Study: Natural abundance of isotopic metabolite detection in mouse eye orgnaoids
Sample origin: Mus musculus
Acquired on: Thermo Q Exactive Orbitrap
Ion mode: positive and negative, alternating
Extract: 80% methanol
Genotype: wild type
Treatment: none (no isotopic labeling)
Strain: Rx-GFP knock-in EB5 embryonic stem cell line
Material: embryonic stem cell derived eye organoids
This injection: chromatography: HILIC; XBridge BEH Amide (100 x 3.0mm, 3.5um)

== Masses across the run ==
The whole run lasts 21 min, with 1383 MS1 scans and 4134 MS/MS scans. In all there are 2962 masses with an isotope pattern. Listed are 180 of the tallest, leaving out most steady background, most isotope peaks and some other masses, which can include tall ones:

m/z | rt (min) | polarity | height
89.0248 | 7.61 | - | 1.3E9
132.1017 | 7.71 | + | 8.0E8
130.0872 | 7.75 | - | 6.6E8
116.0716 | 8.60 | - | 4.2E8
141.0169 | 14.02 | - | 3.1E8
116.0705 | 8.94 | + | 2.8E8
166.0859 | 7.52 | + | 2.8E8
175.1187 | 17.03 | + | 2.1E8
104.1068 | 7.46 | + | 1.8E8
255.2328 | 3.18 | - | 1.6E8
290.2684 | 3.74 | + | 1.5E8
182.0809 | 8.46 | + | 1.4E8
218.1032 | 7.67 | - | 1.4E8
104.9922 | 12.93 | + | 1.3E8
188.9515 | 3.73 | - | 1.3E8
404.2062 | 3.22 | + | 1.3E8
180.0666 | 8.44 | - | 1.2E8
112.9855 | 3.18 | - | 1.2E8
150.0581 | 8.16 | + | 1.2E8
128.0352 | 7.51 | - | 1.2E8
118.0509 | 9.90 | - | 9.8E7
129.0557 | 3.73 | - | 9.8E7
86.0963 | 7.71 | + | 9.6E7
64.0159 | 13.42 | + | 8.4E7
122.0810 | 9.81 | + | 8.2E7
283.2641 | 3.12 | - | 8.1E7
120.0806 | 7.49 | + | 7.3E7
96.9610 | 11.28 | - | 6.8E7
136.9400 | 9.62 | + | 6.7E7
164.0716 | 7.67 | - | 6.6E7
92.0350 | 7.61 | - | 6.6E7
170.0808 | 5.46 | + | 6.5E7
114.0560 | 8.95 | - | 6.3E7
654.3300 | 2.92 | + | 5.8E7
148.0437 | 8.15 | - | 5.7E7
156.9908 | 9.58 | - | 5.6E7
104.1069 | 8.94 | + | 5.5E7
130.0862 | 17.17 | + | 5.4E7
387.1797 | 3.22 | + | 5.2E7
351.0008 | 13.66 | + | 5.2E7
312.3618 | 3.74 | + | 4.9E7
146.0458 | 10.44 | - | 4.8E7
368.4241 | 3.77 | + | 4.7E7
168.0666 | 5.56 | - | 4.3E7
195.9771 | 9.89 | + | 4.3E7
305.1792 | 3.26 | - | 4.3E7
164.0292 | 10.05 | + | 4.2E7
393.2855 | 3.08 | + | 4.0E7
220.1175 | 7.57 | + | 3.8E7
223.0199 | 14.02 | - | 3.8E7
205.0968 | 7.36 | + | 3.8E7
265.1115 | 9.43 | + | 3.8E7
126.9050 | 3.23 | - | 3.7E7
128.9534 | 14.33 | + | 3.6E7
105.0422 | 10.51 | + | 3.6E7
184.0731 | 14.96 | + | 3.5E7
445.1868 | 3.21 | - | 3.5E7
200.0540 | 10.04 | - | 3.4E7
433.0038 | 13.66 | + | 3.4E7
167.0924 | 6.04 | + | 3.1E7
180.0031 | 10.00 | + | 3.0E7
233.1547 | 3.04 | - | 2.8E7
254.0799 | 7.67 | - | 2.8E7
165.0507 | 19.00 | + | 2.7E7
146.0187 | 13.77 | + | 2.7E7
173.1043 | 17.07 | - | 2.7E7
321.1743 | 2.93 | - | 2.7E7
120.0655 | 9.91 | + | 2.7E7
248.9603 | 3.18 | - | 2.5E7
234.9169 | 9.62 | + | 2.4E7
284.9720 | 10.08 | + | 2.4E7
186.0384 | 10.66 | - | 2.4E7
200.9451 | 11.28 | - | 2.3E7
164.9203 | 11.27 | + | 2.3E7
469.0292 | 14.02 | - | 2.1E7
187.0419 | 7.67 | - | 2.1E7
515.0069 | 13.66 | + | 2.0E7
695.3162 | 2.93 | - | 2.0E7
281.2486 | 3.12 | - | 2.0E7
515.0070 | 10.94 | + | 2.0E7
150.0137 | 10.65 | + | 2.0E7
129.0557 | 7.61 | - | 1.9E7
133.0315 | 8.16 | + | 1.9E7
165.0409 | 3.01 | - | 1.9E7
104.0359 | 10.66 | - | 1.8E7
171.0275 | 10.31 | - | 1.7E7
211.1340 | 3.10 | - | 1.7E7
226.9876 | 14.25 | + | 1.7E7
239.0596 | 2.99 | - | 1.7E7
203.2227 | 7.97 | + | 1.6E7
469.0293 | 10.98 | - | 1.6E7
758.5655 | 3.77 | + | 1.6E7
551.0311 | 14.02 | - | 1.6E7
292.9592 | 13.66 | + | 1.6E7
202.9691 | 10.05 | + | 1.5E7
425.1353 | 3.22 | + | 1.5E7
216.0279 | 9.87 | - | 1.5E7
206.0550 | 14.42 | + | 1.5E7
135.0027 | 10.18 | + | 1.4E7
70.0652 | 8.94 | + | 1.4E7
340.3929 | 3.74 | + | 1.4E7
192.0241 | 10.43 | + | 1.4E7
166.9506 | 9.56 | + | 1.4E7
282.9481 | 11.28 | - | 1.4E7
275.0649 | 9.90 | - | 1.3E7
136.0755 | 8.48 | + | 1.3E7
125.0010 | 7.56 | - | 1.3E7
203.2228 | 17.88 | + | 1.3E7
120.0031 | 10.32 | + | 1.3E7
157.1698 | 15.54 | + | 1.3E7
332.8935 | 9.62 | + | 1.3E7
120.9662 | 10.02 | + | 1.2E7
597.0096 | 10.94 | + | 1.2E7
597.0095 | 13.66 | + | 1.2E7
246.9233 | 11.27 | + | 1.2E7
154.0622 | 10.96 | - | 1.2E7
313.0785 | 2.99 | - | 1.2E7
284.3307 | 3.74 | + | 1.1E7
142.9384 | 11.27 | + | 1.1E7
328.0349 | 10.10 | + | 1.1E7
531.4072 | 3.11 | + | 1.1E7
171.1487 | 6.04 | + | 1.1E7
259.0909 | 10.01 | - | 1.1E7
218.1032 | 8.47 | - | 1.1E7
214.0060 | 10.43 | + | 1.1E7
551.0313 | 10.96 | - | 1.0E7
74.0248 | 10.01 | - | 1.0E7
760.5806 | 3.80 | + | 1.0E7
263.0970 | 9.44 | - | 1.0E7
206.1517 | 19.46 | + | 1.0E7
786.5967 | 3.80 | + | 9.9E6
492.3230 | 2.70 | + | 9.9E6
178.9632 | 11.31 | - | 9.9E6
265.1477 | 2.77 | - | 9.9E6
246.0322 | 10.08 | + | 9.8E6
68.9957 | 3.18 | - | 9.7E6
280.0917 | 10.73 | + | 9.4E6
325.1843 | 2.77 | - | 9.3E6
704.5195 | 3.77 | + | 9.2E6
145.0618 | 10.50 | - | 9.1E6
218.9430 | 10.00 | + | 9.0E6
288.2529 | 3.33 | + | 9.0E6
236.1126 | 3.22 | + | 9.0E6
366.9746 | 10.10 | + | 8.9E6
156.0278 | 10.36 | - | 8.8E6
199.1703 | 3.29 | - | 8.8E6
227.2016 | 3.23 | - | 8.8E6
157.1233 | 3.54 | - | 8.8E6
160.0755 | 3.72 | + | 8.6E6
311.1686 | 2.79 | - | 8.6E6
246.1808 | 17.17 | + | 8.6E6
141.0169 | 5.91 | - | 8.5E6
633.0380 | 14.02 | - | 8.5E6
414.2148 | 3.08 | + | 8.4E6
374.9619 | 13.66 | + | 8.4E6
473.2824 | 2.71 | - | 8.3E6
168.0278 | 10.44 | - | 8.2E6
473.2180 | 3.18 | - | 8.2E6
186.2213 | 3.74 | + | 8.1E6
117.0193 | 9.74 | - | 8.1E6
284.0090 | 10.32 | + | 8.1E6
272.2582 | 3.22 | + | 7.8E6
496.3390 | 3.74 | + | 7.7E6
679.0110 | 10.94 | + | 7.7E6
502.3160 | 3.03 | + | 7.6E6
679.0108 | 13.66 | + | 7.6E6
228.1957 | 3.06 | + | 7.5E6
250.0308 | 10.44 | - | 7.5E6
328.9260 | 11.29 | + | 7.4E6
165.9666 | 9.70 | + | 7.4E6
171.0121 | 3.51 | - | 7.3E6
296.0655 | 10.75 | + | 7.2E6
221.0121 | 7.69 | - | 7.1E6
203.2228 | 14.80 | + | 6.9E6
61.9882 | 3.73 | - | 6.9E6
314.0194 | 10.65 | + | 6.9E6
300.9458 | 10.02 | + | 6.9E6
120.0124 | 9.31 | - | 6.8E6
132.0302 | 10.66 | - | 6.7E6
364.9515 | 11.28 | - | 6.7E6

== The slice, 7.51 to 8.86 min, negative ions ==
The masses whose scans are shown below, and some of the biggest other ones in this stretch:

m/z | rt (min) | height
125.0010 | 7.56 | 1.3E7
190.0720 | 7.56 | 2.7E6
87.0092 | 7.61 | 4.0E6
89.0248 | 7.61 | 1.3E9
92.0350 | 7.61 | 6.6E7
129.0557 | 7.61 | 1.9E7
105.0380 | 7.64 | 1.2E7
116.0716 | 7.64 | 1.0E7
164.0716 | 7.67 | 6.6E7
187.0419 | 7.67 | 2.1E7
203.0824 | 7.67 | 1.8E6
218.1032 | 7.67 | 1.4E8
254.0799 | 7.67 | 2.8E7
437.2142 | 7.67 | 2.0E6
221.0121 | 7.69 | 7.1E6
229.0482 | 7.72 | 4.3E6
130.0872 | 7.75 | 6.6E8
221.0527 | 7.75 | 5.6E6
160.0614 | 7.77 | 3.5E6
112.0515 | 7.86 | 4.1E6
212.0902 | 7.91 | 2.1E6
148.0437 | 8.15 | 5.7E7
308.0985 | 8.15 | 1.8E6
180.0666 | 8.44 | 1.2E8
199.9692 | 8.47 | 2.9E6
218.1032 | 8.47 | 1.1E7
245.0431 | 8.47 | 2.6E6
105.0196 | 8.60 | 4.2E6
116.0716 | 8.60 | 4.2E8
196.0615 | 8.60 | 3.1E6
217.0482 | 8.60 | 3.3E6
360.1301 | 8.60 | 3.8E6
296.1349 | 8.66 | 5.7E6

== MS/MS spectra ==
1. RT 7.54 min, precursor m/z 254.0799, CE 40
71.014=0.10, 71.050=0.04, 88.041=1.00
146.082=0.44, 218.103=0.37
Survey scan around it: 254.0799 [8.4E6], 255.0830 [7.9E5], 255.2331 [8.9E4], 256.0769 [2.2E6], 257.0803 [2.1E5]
Best structure, with high confidence: pantothenic acid, CC(C)(CO)C(O)C(=O)NCCC(=O)O (C9H17NO5, [M+Cl]-). (p = 0.97).
Ranked candidates for C9H17NO5 [M+Cl]-: pantothenic acid, CC(C)(CO)C(O)C(=O)NCCC(=O)O 97% | something else 3%
Peaks: 71.014 = C3H3O2- | 88.041 = C3H6NO2- | 146.082 = C6H12NO3- from *NC(=O)C(O)C(C)(C)CO | 218.103 = C9H16NO5-

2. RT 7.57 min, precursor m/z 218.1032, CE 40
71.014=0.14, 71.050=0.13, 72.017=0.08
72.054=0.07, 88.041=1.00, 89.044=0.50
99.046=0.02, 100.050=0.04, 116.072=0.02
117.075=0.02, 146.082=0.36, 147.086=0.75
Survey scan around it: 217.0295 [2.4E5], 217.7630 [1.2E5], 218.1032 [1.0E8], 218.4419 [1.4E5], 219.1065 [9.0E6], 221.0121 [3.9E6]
Elutes with scan 1, and together they fit one molecule, C9H17NO5, as [M+Cl]- there and [M-H]- here. Likely pantothenic acid, CC(C)(CO)C(O)C(=O)NCCC(=O)O (C9H17NO5, [M-H]-). (p = 0.72).
Ranked candidates for C9H17NO5 [M-H]-: pantothenic acid, CC(C)(CO)C(O)C(=O)NCCC(=O)O 72% | CC(C)(CO)C(O)C(=O)OCCC(N)=O 6% | 3-[(2,5-dihydroxy-4-methylpentanoyl)amino]propanoic acid, CC(CO)CC(O)C(=O)NCCC(=O)O 3% | something else 19%
Peaks: 71.014 = C3H3O2- | 71.050 = C4H7O- from *C(C)(C)CO | 88.041 = C3H6NO2- | 146.082 = C6H12NO3- from *NC(=O)C(O)C(C)(C)CO

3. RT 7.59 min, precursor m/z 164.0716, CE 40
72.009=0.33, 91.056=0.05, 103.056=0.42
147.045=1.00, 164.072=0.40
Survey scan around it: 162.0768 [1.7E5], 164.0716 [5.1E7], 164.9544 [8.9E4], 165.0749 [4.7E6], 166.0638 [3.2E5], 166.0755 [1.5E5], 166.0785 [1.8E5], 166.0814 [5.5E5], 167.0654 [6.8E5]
Best structure, with high confidence: Phenylalanine, NC(Cc1ccccc1)C(=O)O (C9H11NO2, [M-H]-). (p = 0.96). Likely class: Carboxylic acids and derivatives.
Ranked candidates for C9H11NO2 [M-H]-: Phenylalanine, NC(Cc1ccccc1)C(=O)O 96% | something else 4%
Peaks: 72.009 = C2H2NO2- | 91.056 = C7H7- from *Cc1ccccc1 | 103.056 = C8H7- | 147.045 = C9H7O2- | 164.072 = precursor

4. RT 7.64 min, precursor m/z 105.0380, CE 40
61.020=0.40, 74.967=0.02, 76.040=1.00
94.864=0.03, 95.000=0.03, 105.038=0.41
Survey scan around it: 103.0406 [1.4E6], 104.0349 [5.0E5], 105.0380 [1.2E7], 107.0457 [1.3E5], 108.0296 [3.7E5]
Tentative composition C4H9OS-. Some main peaks are unassigned, so the spectrum may be mixed.

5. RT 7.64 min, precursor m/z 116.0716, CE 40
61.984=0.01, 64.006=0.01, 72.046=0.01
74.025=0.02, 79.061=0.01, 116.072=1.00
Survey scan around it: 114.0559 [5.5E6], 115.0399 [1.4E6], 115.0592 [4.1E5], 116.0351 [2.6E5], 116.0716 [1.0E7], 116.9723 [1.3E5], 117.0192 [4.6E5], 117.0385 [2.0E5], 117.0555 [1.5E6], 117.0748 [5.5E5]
Ion formula C5H10NO2-; adduct and structure open.

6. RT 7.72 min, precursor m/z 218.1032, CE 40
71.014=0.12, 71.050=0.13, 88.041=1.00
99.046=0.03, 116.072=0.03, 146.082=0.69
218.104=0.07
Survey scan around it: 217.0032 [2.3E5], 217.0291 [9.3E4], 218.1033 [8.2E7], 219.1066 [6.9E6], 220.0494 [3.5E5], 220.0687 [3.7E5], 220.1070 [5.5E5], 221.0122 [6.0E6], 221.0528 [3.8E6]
Elutes with scan 1, and the two masses fit one molecule, C9H17NO5, as [M+Cl]- there and [M-H]- here. Level 2: pantothenic acid | C9H17NO5 | [M-H]- | CC(C)(CO)C(O)C(=O)NCCC(=O)O.
Peaks: 71.014 = C3H3O2- | 71.050 = C4H7O- from *C(C)(C)CO | 88.041 = C3H6NO2- | 116.072 = C5H10NO2- | 146.082 = C6H12NO3- from *NC(=O)C(O)C(C)(C)CO | 218.104 = precursor

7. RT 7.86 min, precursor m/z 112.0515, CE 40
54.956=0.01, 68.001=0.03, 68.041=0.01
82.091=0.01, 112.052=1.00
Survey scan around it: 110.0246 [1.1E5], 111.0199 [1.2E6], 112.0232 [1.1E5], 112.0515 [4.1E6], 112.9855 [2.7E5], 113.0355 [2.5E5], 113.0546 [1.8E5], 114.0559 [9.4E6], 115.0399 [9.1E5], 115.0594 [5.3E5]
Likely formula C4H7N3O ([M-H]-, ion C4H6N3O-). (p = 0.88).
Peaks: 68.001 = C2N2O-• | 112.052 = precursor

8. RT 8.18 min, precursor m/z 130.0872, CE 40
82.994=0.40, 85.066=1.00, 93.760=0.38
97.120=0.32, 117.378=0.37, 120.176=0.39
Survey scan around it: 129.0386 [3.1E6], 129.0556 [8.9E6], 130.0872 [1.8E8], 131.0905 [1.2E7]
Ion formula C6H12NO2-; adduct and structure open. Some main peaks are unassigned, so the spectrum may be mixed.

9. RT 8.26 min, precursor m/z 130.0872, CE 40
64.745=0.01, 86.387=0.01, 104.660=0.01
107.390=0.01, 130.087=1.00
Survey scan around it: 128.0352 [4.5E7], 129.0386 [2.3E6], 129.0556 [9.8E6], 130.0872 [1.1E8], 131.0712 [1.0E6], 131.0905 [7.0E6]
Tentative composition C6H12NO2-. A better scan would help confirm this.

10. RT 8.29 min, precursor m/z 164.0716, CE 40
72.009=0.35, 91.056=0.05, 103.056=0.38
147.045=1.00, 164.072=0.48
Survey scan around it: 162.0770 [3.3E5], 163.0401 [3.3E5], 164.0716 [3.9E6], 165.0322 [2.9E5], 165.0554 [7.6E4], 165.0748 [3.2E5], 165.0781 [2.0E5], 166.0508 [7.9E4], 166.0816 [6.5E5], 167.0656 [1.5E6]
Best structure, with high confidence: Phenylalanine, NC(Cc1ccccc1)C(=O)O (C9H11NO2, [M-H]-). (p = 0.96). Likely class: Carboxylic acids and derivatives.
Ranked candidates for C9H11NO2 [M-H]-: Phenylalanine, NC(Cc1ccccc1)C(=O)O 96% | something else 4%
Peaks: 72.009 = C2H2NO2- | 91.056 = C7H7- from *Cc1ccccc1 | 103.056 = C8H7- | 147.045 = C9H7O2- | 164.072 = precursor

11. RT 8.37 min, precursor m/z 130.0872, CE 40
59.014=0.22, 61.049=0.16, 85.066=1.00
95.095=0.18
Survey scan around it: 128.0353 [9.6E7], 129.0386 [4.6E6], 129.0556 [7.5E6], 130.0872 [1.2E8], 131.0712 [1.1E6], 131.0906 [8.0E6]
Ion formula C6H12NO2-; adduct and structure open. (p = 0.99).
Peaks: 59.014 = C2H3O2- | 85.066 = C5H9O-

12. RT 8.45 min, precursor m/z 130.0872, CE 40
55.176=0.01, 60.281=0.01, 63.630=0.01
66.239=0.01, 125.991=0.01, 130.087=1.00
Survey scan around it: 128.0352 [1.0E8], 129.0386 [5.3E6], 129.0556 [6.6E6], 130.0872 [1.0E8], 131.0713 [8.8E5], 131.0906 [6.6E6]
Ion formula C6H12NO2-; adduct and structure open. A better scan would help confirm this.

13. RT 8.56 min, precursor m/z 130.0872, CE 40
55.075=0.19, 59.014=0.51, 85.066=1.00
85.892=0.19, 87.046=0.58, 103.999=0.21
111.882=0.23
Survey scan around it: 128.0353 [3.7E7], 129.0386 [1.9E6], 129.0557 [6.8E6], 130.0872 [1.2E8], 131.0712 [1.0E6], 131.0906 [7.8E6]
Ion formula C6H12NO2-; adduct and structure open. (p = 1.00).
Peaks: 59.014 = C2H3O2- | 85.066 = C5H9O- | 87.046 = C4H7O2-

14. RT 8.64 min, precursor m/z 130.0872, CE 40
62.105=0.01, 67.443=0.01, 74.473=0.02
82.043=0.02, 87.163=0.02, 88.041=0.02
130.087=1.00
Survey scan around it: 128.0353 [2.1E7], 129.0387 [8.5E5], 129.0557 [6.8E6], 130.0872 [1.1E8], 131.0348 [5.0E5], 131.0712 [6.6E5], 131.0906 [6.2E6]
Ion formula C6H12NO2-; adduct and structure open.

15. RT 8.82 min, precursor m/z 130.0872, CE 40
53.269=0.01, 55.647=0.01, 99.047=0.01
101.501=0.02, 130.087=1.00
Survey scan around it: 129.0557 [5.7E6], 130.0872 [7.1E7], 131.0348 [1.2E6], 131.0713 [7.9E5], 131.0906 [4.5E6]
Ion formula C6H12NO2-; adduct and structure open. A better scan would help confirm this.

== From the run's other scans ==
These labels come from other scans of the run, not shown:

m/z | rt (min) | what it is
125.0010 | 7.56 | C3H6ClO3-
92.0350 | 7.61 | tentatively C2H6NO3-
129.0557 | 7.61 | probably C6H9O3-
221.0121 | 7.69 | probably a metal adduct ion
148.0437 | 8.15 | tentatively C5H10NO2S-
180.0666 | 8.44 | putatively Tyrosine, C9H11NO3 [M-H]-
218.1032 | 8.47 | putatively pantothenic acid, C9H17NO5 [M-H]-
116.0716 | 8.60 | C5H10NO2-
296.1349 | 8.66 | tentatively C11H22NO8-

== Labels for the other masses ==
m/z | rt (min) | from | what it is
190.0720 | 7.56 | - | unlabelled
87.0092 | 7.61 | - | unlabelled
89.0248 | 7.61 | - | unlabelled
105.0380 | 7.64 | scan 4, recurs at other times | tentatively C4H9OS- (the spectrum may be mixed) (perhaps background, or a peak's tail)
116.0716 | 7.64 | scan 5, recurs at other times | probably C5H10NO2- (perhaps background, or a peak's tail)
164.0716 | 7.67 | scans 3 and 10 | Phenylalanine, C9H11NO2 [M-H]-
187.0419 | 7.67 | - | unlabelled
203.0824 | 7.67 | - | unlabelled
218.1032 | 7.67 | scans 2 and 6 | likely pantothenic acid, C9H17NO5 [M-H]-
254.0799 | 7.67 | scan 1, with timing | probably [M+Cl]- of the molecule that gives 218.1032 (likely pantothenic acid)
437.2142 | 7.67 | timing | probably [2M-H]- of the molecule that gives 218.1032 (likely pantothenic acid)
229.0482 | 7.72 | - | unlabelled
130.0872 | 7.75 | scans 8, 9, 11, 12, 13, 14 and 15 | probably C6H12NO2- (the spectrum may be mixed)
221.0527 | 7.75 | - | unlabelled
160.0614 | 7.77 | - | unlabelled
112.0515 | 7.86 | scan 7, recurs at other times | probably C4H7N3O [M-H]- (perhaps background, or a peak's tail)
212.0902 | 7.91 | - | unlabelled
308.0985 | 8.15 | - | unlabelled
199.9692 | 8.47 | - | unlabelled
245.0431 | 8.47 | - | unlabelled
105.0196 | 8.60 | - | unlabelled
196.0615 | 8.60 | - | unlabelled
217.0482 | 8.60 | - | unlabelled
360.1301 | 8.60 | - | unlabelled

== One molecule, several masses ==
- At 7.67 min, 3 masses probably come from one molecule, likely pantothenic acid (C9H17NO5): 218.1032 [M-H]-, 254.0799 [M+Cl]- and 437.2142 [2M-H]-.